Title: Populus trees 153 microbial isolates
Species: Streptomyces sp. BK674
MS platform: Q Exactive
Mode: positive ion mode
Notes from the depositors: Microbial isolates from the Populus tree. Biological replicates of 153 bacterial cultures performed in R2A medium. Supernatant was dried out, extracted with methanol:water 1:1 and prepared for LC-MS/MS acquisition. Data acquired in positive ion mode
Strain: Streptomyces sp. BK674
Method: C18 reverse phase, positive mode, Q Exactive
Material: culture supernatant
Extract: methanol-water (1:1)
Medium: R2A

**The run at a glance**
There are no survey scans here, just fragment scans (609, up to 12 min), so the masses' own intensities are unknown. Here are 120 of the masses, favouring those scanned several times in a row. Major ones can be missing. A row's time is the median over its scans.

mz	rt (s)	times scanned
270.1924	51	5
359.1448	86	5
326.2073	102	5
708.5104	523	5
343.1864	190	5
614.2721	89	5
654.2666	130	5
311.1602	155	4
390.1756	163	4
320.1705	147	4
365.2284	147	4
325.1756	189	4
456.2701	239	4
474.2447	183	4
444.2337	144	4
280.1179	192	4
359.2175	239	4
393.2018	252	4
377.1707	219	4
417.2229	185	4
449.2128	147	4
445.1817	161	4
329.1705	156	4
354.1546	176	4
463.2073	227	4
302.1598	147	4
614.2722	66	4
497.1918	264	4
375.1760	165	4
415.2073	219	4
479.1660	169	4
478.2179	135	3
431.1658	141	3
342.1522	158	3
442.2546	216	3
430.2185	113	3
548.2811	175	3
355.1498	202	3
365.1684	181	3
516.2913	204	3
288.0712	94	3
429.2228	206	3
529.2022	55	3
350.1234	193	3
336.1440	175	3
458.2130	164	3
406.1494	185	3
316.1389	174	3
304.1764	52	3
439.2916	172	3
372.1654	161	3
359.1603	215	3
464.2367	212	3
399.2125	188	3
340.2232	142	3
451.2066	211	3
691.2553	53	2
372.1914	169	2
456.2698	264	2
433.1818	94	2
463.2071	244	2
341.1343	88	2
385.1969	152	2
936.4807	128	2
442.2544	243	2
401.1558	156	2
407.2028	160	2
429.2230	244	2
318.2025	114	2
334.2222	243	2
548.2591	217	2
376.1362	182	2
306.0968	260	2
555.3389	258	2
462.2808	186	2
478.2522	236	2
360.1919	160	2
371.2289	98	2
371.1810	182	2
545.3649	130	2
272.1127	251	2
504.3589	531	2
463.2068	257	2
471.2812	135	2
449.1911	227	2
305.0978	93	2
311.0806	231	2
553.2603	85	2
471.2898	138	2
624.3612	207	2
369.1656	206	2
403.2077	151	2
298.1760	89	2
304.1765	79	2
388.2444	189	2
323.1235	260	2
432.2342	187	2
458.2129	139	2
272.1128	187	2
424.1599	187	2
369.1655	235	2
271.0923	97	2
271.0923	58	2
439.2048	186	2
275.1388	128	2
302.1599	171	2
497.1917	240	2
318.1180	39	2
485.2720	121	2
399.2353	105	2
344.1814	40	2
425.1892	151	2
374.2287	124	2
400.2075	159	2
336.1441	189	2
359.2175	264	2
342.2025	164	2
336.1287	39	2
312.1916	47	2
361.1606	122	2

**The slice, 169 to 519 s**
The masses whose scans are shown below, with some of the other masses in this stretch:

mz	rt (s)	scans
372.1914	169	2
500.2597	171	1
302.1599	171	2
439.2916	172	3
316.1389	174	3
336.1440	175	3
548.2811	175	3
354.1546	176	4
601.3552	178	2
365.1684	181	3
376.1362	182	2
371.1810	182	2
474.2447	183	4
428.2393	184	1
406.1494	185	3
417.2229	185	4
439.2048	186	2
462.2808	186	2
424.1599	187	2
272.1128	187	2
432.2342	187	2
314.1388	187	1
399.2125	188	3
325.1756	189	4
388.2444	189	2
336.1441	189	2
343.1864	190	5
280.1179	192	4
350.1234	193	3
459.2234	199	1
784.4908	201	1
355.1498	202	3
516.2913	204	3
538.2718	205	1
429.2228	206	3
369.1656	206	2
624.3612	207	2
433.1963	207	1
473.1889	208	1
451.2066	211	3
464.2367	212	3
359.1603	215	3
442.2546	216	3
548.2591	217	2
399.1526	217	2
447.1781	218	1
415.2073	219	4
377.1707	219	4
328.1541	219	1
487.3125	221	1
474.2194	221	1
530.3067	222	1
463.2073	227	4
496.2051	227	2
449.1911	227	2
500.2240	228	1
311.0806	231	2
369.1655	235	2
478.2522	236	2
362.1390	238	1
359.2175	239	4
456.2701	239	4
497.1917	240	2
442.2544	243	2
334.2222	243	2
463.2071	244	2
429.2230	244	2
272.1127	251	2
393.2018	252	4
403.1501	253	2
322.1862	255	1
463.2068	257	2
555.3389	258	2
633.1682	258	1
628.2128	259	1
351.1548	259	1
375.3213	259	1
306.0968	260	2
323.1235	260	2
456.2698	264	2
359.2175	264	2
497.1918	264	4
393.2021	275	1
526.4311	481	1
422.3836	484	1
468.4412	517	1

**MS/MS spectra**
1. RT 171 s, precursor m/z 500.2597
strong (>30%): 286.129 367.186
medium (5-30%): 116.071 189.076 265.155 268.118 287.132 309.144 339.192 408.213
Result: Fragments with one fitting formula: 116.071 C5H10NO2+. Candidate ion formulas, none certain: C23H38N3O9+ 0.22.

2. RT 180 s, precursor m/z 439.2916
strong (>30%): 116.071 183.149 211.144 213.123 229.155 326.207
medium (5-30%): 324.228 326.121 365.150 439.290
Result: Likely formula C22H38N4O5 ([M+H]+, ion C22H39N4O5+). Estimated probability 0.92. Class: Polypeptides.
Ranked candidates for C22H38N4O5 [M+H]+: CC(C)CC(N)C(=O)N1CCCC1C(=O)N1CCCC1C(=O)NC(CC(C)C)C(=O)O, p=0.09; CCC(C)C(N)C(=O)N1CCCC1C(=O)N1CCCC1C(=O)NC(CC(C)C)C(=O)O (in silico), p=0.07; CCC(C)C(NC(=O)C1CCCN1C(=O)C1CCCN1C(=O)C(N)CC(C)C)C(=O)O (in silico), p=0.04; CCC(C)C(N)C(=O)N1CCCC1C(=O)N1CCCC1C(=O)NC(C(=O)O)C(C)CC (in silico), p=0.04; none of these, p=0.76
Peak formulas, by exact mass: 116.071 C5H10NO2+; 183.149 C10H19N2O+; 211.144 C11H19N2O2+; 213.123 C10H17N2O3+; 229.155 C11H21N2O3+; 324.228 C17H30N3O3+; 326.207 C16H28N3O4+; 439.290 precursor

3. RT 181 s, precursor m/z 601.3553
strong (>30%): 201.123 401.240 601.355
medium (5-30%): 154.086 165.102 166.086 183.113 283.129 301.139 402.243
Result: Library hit: deferrioxamine E; C27H48N6O9; [M+H]+; C1CCNC(=O)CCC(=O)N(O)CCCCCNC(=O)CCC(=O)N(O)CCCCCNC(=O)CCC(=O)N(O)CC1. Class: Phenylpropanoids and polyketides / Macrolactams.
Peak formulas, by exact mass: 154.086 C8H12NO2+; 165.102 C9H13N2O+; 166.086 C9H12NO2+; 183.113 C9H15N2O2+; 201.123 C9H17N2O3+; 283.129 C13H19N2O5+; 301.139 C13H21N2O6+; 401.240 C18H33N4O6+; 601.355 precursor

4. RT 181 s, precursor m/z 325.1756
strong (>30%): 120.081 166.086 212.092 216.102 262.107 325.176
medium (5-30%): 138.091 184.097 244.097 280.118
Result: The ion is C16H25N2O5+. Estimated probability 0.97.
Peak formulas, by exact mass: 120.081 C8H10N+; 138.091 C8H12NO+; 166.086 C9H12NO2+; 184.097 C9H14NO3+; 212.092 C10H14NO4+; 216.102 C13H14NO2+; 244.097 C14H14NO3+; 262.107 C14H16NO4+; 280.118 C14H18NO5+ loss of C2H7N; 325.176 precursor

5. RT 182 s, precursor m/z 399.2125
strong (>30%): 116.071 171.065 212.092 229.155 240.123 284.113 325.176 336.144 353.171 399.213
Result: Tentative composition C19H31N2O7+. Estimated probability 0.52.
Peak formulas, by exact mass: 116.071 C5H10NO2+; 171.065 C8H11O4+; 212.092 C10H14NO4+; 229.155 C11H21N2O3+; 240.123 C12H18NO4+; 284.113 C13H18NO6+; 325.176 C16H25N2O5+ loss of C3H6O2; 336.144 C17H22NO6+; 353.171 C17H25N2O6+ loss of C2H6O; 399.213 precursor

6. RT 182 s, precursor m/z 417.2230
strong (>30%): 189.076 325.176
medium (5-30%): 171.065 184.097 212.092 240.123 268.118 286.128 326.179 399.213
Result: Likely formula C19H32N2O8 ([M+H]+, ion C19H33N2O8+). Estimated probability 1.00. Class: Carboxylic acids and derivatives.
Peak formulas, by exact mass: 171.065 C8H11O4+; 184.097 C9H14NO3+; 189.076 C8H13O5+; 212.092 C10H14NO4+; 240.123 C12H18NO4+; 268.118 C13H18NO5+; 286.128 C13H20NO6+; 325.176 C16H25N2O5+ loss of C3H8O3; 399.213 C19H31N2O7+ loss of H2O

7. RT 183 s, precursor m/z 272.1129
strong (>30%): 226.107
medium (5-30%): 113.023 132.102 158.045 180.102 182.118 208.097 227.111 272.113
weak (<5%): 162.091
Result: The ion is C12H18NO6+. Estimated probability 1.00. Class: Carboxylic acids and derivatives.
Peak formulas, by exact mass: 113.023 C5H5O3+; 132.102 C6H14NO2+; 158.045 C6H8NO4+; 162.091 C10H12NO+; 180.102 C10H14NO2+ loss of C2H4O4; 182.118 C10H16NO2+ loss of C2H2O4; 208.097 C11H14NO3+ loss of CH2O2 + H2O; 226.107 C11H16NO4+ loss of CH2O2; 272.113 precursor

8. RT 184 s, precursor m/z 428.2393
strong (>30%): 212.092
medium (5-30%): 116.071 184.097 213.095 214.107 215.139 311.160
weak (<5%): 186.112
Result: Likely formula C20H33N3O7 ([M+H]+, ion C20H34N3O7+). Estimated probability 0.97.
Peak formulas, by exact mass: 116.071 C5H10NO2+; 184.097 C9H14NO3+; 212.092 C10H14NO4+; 214.107 C10H16NO4+; 215.139 C10H19N2O3+; 311.160 C15H23N2O5+

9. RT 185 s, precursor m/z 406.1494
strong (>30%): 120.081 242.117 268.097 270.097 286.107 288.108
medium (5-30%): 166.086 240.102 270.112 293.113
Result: The ion is C20H24NO8+. Estimated probability 0.99. Class: Carboxylic acids and derivatives.
Peak formulas, by exact mass: 120.081 C8H10N+; 166.086 C9H12NO2+; 240.102 C15H14NO2+; 242.117 C15H16NO2+; 268.097 C16H14NO3+; 270.097 C12H16NO6+; 270.112 C16H16NO3+; 286.107 C16H16NO4+; 288.108 C12H18NO7+

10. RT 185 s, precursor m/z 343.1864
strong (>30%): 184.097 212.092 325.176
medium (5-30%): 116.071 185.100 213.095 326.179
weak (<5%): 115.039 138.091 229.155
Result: Likely formula C16H26N2O6 ([M+H]+, ion C16H27N2O6+). Estimated probability 0.99.
Ranked candidates for C16H26N2O6 [M+H]+: CCC(C)C(NC(=O)C1CCCN1C(=O)CCCC(=O)O)C(=O)O (in silico), p=0.07; CC(C)CC(NC(=O)C1CCCN1C(=O)CCCC(=O)O)C(=O)O (in silico), p=0.05; none of these, p=0.88
Peak formulas, by exact mass: 115.039 C5H7O3+; 116.071 C5H10NO2+; 184.097 C9H14NO3+; 212.092 C10H14NO4+; 325.176 C16H25N2O5+ loss of H2O

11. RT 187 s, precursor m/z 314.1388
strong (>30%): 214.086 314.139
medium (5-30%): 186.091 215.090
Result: Tentative composition C18H20NO4+. Estimated probability 0.82.
Peak formulas, by exact mass: 186.091 C12H12NO+; 214.086 C13H12NO2+; 314.139 precursor

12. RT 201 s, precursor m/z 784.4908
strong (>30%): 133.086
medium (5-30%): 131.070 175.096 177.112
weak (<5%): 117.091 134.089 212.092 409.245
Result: [M+NH4]+ of C34H70O18; best candidate, uncertain: HO-PEG17-OH, OCCOCCOCCOCCOCCOCCOCCOCCOCCOCCOCCOCCOCCOCCOCCOCCOCCO. Estimated probability 0.56. Class: Organooxygen compounds.
Ranked candidates for C34H70O18 [M+NH4]+: HO-PEG17-OH, OCCOCCOCCOCCOCCOCCOCCOCCOCCOCCOCCOCCOCCOCCOCCOCCOCCO, p=0.56; none of these, p=0.44
Peak formulas, by exact mass: 117.091 C6H13O2+; 131.070 C6H11O3+; 133.086 C6H13O3+; 175.096 C8H15O4+; 177.112 C8H17O4+; 212.092 C10H14NO4+; 409.245 C19H37O9+

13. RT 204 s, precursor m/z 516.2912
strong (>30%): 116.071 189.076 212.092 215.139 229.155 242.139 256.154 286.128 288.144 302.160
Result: Likely formula C24H41N3O9 ([M+H]+, ion C24H42N3O9+). Estimated probability 0.76.
Peak formulas, by exact mass: 116.071 C5H10NO2+; 189.076 C8H13O5+; 212.092 C10H14NO4+; 215.139 C10H19N2O3+; 229.155 C11H21N2O3+; 242.139 C12H20NO4+; 256.154 C13H22NO4+; 286.128 C13H20NO6+; 288.144 C13H22NO6+; 302.160 C14H24NO6+

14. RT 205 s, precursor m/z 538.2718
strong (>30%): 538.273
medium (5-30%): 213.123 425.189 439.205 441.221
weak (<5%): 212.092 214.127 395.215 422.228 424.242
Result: Appears at about the same time as scan 13, and the two masses fit one molecule, C24H41N3O9, as [M+H]+ there and [M+Na]+ here. The ion is then C24H41N3NaO9+.
Peak formulas, by exact mass: 212.092 C10H14NO4+; 213.123 C10H17N2O3+; 395.215 C18H32N2NaO6+; 422.228 C21H32N3O6+; 424.242 C19H35N3NaO6+; 425.189 C18H30N2NaO8+; 439.205 C19H32N2NaO8+ loss of C5H9NO; 441.221 C19H34N2NaO8+ loss of C5H7NO; 538.273 precursor

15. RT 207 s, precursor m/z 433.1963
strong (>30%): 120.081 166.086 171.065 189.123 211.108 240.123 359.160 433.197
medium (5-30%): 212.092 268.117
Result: Likely formula C22H28N2O7 ([M+H]+, ion C22H29N2O7+). Estimated probability 0.71.
Peak formulas, by exact mass: 120.081 C8H10N+; 166.086 C9H12NO2+; 171.065 C8H11O4+; 189.123 C8H17N2O3+; 211.108 C10H15N2O3+; 212.092 C10H14NO4+; 240.123 C12H18NO4+; 268.117 C13H18NO5+; 359.160 C19H23N2O5+ loss of C3H6O2; 433.197 precursor

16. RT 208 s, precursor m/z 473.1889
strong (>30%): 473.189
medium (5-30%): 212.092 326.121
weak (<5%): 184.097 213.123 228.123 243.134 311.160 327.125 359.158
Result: Likely formula C22H30N2O8 ([M+Na]+, ion C22H30N2NaO8+). Estimated probability 0.86. Class: Carboxylic acids and derivatives. This ion alone may not settle the call.
Peak formulas, by exact mass: 184.097 C9H14NO3+; 212.092 C10H14NO4+; 213.123 C10H17N2O3+; 228.123 C11H18NO4+; 243.134 C11H19N2O4+; 311.160 C15H23N2O5+; 326.121 C13H21NNaO7+; 359.158 C17H24N2NaO5+; 473.189 precursor

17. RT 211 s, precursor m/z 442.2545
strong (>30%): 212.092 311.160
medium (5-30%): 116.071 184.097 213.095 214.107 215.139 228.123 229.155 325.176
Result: Likely formula C21H35N3O7 ([M+H]+, ion C21H36N3O7+). Estimated probability 0.90.
Peak formulas, by exact mass: 116.071 C5H10NO2+; 184.097 C9H14NO3+; 212.092 C10H14NO4+; 214.107 C10H16NO4+; 215.139 C10H19N2O3+; 228.123 C11H18NO4+; 229.155 C11H21N2O3+; 311.160 C15H23N2O5+; 325.176 C16H25N2O5+

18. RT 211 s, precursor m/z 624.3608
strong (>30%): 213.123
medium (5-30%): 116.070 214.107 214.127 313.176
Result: Fragments with one fitting formula: 116.070 C5H10NO2+.

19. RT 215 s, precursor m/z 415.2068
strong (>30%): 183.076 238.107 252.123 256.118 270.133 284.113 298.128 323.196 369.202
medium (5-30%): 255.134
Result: Likely formula C19H30N2O8 ([M+H]+, ion C19H31N2O8+). Estimated probability 0.85.
Peak formulas, by exact mass: 183.076 C8H11N2O3+; 238.107 C12H16NO4+; 252.123 C13H18NO4+; 255.134 C12H19N2O4+; 256.118 C12H18NO5+; 270.133 C13H20NO5+; 284.113 C13H18NO6+; 298.128 C14H20NO6+; 323.196 C17H27N2O4+ loss of C2H4O4; 369.202 C18H29N2O6+ loss of CH2O2

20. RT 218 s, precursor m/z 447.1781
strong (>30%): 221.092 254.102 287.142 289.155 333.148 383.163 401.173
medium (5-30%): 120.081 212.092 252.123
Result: Reads as calcium adduct ion (CaC15H36N2O8Cl+). Estimated probability 0.56.

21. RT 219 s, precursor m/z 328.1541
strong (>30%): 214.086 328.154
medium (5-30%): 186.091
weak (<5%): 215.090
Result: Likely formula C19H21NO4 ([M+H]+, ion C19H22NO4+). Estimated probability 0.74.
Peak formulas, by exact mass: 186.091 C12H12NO+; 214.086 C13H12NO2+; 328.154 precursor

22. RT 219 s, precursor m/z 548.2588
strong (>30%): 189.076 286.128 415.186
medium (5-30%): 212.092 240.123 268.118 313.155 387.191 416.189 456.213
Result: Likely formula C27H37N3O9 ([M+H]+, ion C27H38N3O9+). Estimated probability 0.93.
Peak formulas, by exact mass: 189.076 C8H13O5+; 212.092 C10H14NO4+; 240.123 C12H18NO4+; 268.118 C13H18NO5+; 286.128 C13H20NO6+; 313.155 C18H21N2O3+; 387.191 C21H27N2O5+; 415.186 C22H27N2O6+; 456.213 C24H30N3O6+ loss of C3H8O3

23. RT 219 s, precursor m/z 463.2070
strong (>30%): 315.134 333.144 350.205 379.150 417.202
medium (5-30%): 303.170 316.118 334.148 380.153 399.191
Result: Likely formula C23H30N2O8 ([M+H]+, ion C23H31N2O8+). Estimated probability 0.85. Class: Carboxylic acids and derivatives.
Peak formulas, by exact mass: 303.170 C17H23N2O3+; 315.134 C17H19N2O4+; 316.118 C17H18NO5+; 333.144 C17H21N2O5+; 379.150 C18H23N2O7+ loss of C5H8O; 399.191 C22H27N2O5+ loss of CH2O2 + H2O; 417.202 C22H29N2O6+ loss of CH2O2

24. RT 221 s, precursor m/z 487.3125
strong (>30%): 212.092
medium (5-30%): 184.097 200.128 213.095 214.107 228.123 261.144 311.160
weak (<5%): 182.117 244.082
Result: Tentative composition C23H43N4O7+. This ion alone may not settle the call. Estimated probability 0.55.
Peak formulas, by exact mass: 184.097 C9H14NO3+; 200.128 C10H18NO3+; 212.092 C10H14NO4+; 214.107 C10H16NO4+; 228.123 C11H18NO4+; 261.144 C11H21N2O5+; 311.160 C15H23N2O5+

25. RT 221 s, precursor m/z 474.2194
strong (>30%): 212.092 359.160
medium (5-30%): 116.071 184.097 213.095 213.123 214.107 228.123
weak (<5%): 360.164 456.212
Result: Fragments with one fitting formula: 116.071 C5H10NO2+.

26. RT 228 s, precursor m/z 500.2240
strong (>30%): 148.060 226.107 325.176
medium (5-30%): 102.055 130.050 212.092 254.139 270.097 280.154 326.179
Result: Fragments with one fitting formula: 130.050 C5H8NO3+, 102.055 C4H8NO2+. Candidate ion formulas, none certain: C22H34N3O10+ 0.18.

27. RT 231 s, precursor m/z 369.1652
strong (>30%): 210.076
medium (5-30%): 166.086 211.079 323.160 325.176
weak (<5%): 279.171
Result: Likely formula C17H24N2O7 ([M+H]+, ion C17H25N2O7+). Estimated probability 0.89. Class: Carboxylic acids and derivatives.
Peak formulas, by exact mass: 166.086 C9H12NO2+; 210.076 C10H12NO4+; 323.160 C16H23N2O5+ loss of CH2O2; 325.176 C16H25N2O5+ loss of CO2

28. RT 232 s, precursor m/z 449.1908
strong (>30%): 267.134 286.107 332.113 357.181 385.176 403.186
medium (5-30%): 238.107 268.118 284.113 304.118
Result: Likely formula C22H28N2O8 ([M+H]+, ion C22H29N2O8+). Estimated probability 0.87. Class: Carboxylic acids and derivatives.
Peak formulas, by exact mass: 238.107 C12H16NO4+; 267.134 C13H19N2O4+; 268.118 C13H18NO5+; 284.113 C13H18NO6+; 286.107 C16H16NO4+; 304.118 C16H18NO5+; 332.113 C17H18NO6+; 357.181 C20H25N2O4+ loss of C2H4O4; 385.176 C21H25N2O5+ loss of CH2O2 + H2O; 403.186 C21H27N2O6+ loss of CH2O2

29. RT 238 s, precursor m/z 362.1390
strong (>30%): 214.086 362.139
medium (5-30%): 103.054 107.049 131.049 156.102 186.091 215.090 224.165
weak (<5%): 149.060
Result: Fragments with one fitting formula: 156.102 C8H14NO2+, 107.049 C7H7O+, 103.054 C8H7+. Candidate ion formulas, none certain: C14H24N3O6S+ 0.09.

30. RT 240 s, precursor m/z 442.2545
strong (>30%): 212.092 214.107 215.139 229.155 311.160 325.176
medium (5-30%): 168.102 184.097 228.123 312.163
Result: Likely formula C21H35N3O7 ([M+H]+, ion C21H36N3O7+). Estimated probability 0.88.
Peak formulas, by exact mass: 168.102 C9H14NO2+; 184.097 C9H14NO3+; 212.092 C10H14NO4+; 214.107 C10H16NO4+; 215.139 C10H19N2O3+; 228.123 C11H18NO4+; 229.155 C11H21N2O3+; 311.160 C15H23N2O5+; 325.176 C16H25N2O5+

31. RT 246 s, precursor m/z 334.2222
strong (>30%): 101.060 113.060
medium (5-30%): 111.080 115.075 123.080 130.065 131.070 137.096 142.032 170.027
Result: Likely formula C16H28O6 ([M+NH4]+, ion C16H32NO6+). Estimated probability 0.85.
Peak formulas, by exact mass: 101.060 C5H9O2+; 111.080 C7H11O+; 113.060 C6H9O2+; 115.075 C6H11O2+; 123.080 C8H11O+; 131.070 C6H11O3+; 137.096 C9H13O+

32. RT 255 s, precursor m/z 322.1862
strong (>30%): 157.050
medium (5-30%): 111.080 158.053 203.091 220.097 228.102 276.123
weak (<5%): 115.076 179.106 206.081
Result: The ion is C14H28NO7+. Estimated probability 0.92.
Peak formulas, by exact mass: 111.080 C7H11O+; 115.076 C6H11O2+; 157.050 C7H9O4+; 179.106 C11H15O2+; 203.091 C9H15O5+; 206.081 C11H12NO3+; 220.097 C12H14NO3+

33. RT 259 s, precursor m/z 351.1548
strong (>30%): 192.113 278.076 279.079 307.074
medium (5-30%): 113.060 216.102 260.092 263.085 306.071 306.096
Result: Precursor loses C2H7N to 306.096, C3H9NO2 to 260.092. Fragments with one fitting formula: 113.060 C6H9O2+.

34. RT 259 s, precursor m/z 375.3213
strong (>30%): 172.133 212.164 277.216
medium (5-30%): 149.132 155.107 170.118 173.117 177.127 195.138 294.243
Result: Fragments with one fitting formula: 173.117 C9H17O3+, 172.133 C9H18NO2+, 170.118 C9H16NO2+, 155.107 C9H15O2+, 149.132 C11H17+. Candidate ion formulas, none certain: C20H43N2O4+ 0.20.

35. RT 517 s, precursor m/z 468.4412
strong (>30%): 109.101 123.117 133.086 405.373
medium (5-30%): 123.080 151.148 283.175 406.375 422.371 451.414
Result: Likely formula C29H54O3 ([M+NH4]+, ion C29H58NO3+). Estimated probability 0.88.
Peak formulas, by exact mass: 109.101 C8H13+; 123.080 C8H11O+; 123.117 C9H15+; 151.148 C11H19+; 405.373 C27H49O2+; 451.414 C29H55O3+ loss of NH3

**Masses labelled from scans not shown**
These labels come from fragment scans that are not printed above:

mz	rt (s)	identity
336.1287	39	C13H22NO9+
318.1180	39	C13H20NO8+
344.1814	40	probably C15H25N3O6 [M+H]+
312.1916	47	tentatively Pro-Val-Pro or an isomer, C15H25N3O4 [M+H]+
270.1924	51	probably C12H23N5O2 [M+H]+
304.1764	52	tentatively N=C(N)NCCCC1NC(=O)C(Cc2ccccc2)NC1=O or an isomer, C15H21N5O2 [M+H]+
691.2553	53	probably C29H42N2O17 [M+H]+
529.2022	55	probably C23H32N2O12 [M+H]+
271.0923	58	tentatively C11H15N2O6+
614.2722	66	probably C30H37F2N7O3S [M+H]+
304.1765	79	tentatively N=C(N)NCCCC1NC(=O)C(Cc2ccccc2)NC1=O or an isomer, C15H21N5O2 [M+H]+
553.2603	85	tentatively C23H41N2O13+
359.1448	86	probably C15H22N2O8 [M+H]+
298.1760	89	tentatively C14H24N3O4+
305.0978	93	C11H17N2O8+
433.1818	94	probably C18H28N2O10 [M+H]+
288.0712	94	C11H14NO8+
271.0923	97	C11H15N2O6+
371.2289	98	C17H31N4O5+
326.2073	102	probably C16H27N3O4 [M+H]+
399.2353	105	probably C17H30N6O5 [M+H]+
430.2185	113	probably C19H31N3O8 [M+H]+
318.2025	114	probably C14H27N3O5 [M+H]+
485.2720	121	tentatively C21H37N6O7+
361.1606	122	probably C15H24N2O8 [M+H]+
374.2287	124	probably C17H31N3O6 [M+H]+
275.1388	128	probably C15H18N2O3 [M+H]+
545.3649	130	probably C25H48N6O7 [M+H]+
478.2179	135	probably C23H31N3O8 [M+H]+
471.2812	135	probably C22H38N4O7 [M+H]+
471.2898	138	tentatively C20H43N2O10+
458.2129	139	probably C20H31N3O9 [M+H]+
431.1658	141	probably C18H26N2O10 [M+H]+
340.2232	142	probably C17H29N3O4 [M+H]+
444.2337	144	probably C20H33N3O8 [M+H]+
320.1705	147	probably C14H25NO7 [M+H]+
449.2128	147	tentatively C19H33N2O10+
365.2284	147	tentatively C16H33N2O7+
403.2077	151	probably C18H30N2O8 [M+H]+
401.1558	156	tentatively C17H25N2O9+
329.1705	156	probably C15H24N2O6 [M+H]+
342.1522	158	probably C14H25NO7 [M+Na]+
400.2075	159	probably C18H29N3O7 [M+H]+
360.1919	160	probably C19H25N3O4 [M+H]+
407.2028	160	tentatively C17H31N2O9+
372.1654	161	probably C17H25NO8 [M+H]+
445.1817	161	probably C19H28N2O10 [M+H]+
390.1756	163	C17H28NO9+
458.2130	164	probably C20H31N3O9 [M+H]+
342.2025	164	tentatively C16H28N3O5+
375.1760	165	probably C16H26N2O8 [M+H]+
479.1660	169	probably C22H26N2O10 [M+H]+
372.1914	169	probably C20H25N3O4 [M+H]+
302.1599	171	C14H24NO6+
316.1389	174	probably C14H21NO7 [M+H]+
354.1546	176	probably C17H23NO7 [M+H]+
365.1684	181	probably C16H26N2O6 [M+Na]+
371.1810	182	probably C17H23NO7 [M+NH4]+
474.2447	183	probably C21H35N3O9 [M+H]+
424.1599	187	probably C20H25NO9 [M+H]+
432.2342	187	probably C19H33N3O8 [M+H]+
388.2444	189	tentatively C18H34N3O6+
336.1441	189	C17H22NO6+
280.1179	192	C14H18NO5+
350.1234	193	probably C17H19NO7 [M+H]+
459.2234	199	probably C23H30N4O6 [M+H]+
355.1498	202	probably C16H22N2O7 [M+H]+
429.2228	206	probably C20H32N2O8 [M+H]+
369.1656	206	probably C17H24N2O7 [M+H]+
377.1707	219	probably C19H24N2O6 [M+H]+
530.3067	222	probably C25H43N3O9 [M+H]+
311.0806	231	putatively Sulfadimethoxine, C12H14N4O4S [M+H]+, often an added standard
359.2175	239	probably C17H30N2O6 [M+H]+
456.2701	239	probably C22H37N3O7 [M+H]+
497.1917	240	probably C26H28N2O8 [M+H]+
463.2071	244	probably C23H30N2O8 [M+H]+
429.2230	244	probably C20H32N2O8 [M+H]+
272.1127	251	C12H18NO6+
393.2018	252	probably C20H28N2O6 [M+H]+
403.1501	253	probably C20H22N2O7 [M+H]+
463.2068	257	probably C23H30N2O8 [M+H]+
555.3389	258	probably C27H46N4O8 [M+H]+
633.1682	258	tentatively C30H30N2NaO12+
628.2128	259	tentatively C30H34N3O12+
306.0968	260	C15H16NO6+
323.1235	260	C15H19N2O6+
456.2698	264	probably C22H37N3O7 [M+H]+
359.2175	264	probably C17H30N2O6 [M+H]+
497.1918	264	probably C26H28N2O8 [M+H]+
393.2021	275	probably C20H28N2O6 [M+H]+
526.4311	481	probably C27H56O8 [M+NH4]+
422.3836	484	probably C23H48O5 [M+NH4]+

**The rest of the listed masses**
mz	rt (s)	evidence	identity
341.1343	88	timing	probably [M+H-H2O]+ of the molecule that gives 359.1448 (C15H22N2O8)
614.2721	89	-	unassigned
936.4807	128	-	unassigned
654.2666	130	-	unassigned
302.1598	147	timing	probably [M+H-H2O]+ of the molecule that gives 320.1705 (C14H25NO7)
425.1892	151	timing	probably [M+Na]+ of the molecule that gives 403.2077 (C18H30N2O8)
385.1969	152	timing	probably [M+H-H2O]+ of the molecule that gives 403.2077 (C18H30N2O8)
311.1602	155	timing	probably [M+H-H2O]+ of the molecule that gives 329.1705 (C15H24N2O6)
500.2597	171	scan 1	unassigned
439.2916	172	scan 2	probably C22H38N4O5 [M+H]+
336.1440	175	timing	probably [M+H-H2O]+ of the molecule that gives 354.1546 (C17H23NO7)
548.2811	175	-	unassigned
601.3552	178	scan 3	putatively deferrioxamine E, C27H48N6O9 [M+H]+
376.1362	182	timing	probably [M+Na]+ of the molecule that gives 371.1810 (C17H23NO7)
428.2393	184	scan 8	probably C20H33N3O7 [M+H]+
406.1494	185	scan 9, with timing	probably [M+H-H2O]+ of the molecule that gives 424.1599 (C20H25NO9)
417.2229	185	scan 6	probably C19H32N2O8 [M+H]+
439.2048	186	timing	probably [M+Na]+ of the molecule that gives 417.2229 (C19H32N2O8)
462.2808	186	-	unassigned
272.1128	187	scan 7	C12H18NO6+
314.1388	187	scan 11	tentatively C18H20NO4+
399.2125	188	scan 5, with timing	probably [M+H-H2O]+ of the molecule that gives 417.2229 (C19H32N2O8)
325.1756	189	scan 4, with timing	probably [M+H-H2O]+ of the molecule that gives 343.1864 (C16H26N2O6)
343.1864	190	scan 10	probably C16H26N2O6 [M+H]+
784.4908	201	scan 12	tentatively HO-PEG17-OH, C34H70O18 [M+NH4]+, usually a lab contaminant
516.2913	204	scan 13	probably C24H41N3O9 [M+H]+
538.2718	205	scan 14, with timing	probably [M+Na]+ of the molecule that gives 516.2913 (C24H41N3O9)
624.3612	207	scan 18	unassigned
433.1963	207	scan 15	probably C22H28N2O7 [M+H]+
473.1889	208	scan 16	probably C22H30N2O8 [M+Na]+
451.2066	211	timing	probably [M+H]+ of the molecule that gives 473.1889 (C22H30N2O8)
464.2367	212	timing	probably [M+Na]+ of the molecule that gives 442.2546 (C21H35N3O7)
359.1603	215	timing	probably [M+H-H2O]+ of the molecule that gives 377.1707 (C19H24N2O6)
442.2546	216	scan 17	probably C21H35N3O7 [M+H]+
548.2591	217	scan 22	probably C27H37N3O9 [M+H]+
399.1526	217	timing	probably [M+Na]+ of the molecule that gives 377.1707 (C19H24N2O6)
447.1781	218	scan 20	probably a calcium adduct ion
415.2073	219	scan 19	probably C19H30N2O8 [M+H]+
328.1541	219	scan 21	probably C19H21NO4 [M+H]+
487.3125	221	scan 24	tentatively C23H43N4O7+
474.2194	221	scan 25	unassigned
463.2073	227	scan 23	probably C23H30N2O8 [M+H]+
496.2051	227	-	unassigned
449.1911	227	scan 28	probably C22H28N2O8 [M+H]+
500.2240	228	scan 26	unassigned
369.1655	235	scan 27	probably C17H24N2O7 [M+H]+
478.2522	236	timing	probably [M+Na]+ of the molecule that gives 456.2701 (C22H37N3O7)
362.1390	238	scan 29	unassigned
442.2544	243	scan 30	probably C21H35N3O7 [M+H]+
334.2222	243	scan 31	probably C16H28O6 [M+NH4]+
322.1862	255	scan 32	C14H28NO7+
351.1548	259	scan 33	unassigned
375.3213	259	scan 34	unassigned
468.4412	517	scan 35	probably C29H54O3 [M+NH4]+
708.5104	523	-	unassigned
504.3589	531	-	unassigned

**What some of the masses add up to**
- At 86 s, 2 masses probably come from one molecule, C15H22N2O8: 359.1448 [M+H]+ and 341.1343 [M+H-H2O]+.
- At 147 s, 2 masses probably come from one molecule, C14H25NO7: 320.1705 [M+H]+ and 302.1598 [M+H-H2O]+.
- At 151 s, 3 masses probably come from one molecule, C18H30N2O8: 403.2077 [M+H]+, 425.1892 [M+Na]+ and 385.1969 [M+H-H2O]+.
- At 156 s, 2 masses probably come from one molecule, C15H24N2O6: 329.1705 [M+H]+ and 311.1602 [M+H-H2O]+.
- At 176 s, 2 masses probably come from one molecule, C17H23NO7: 354.1546 [M+H]+ and 336.1440 [M+H-H2O]+.
- At 182 s, 2 masses probably come from one molecule, C17H23NO7: 371.1810 [M+NH4]+ and 376.1362 [M+Na]+.
- At 185 s, 3 masses probably come from one molecule, C19H32N2O8: 417.2229 [M+H]+, 439.2048 [M+Na]+ and 399.2125 [M+H-H2O]+.
- At 187 s, 2 masses probably come from one molecule, C20H25NO9: 424.1599 [M+H]+ and 406.1494 [M+H-H2O]+.
- At 190 s, 2 masses probably come from one molecule, C16H26N2O6: 343.1864 [M+H]+ and 325.1756 [M+H-H2O]+.
- At 204 s, 2 masses probably come from one molecule, C24H41N3O9: 516.2913 [M+H]+ and 538.2718 [M+Na]+.
- At 208 s, 2 masses probably come from one molecule, C22H30N2O8: 473.1889 [M+Na]+ and 451.2066 [M+H]+.
- At 216 s, 2 masses probably come from one molecule, C21H35N3O7: 442.2546 [M+H]+ and 464.2367 [M+Na]+.
- At 219 s, 3 masses probably come from one molecule, C19H24N2O6: 377.1707 [M+H]+, 399.1526 [M+Na]+ and 359.1603 [M+H-H2O]+.
- At 239 s, 2 masses probably come from one molecule, C22H37N3O7: 456.2701 [M+H]+ and 478.2522 [M+Na]+.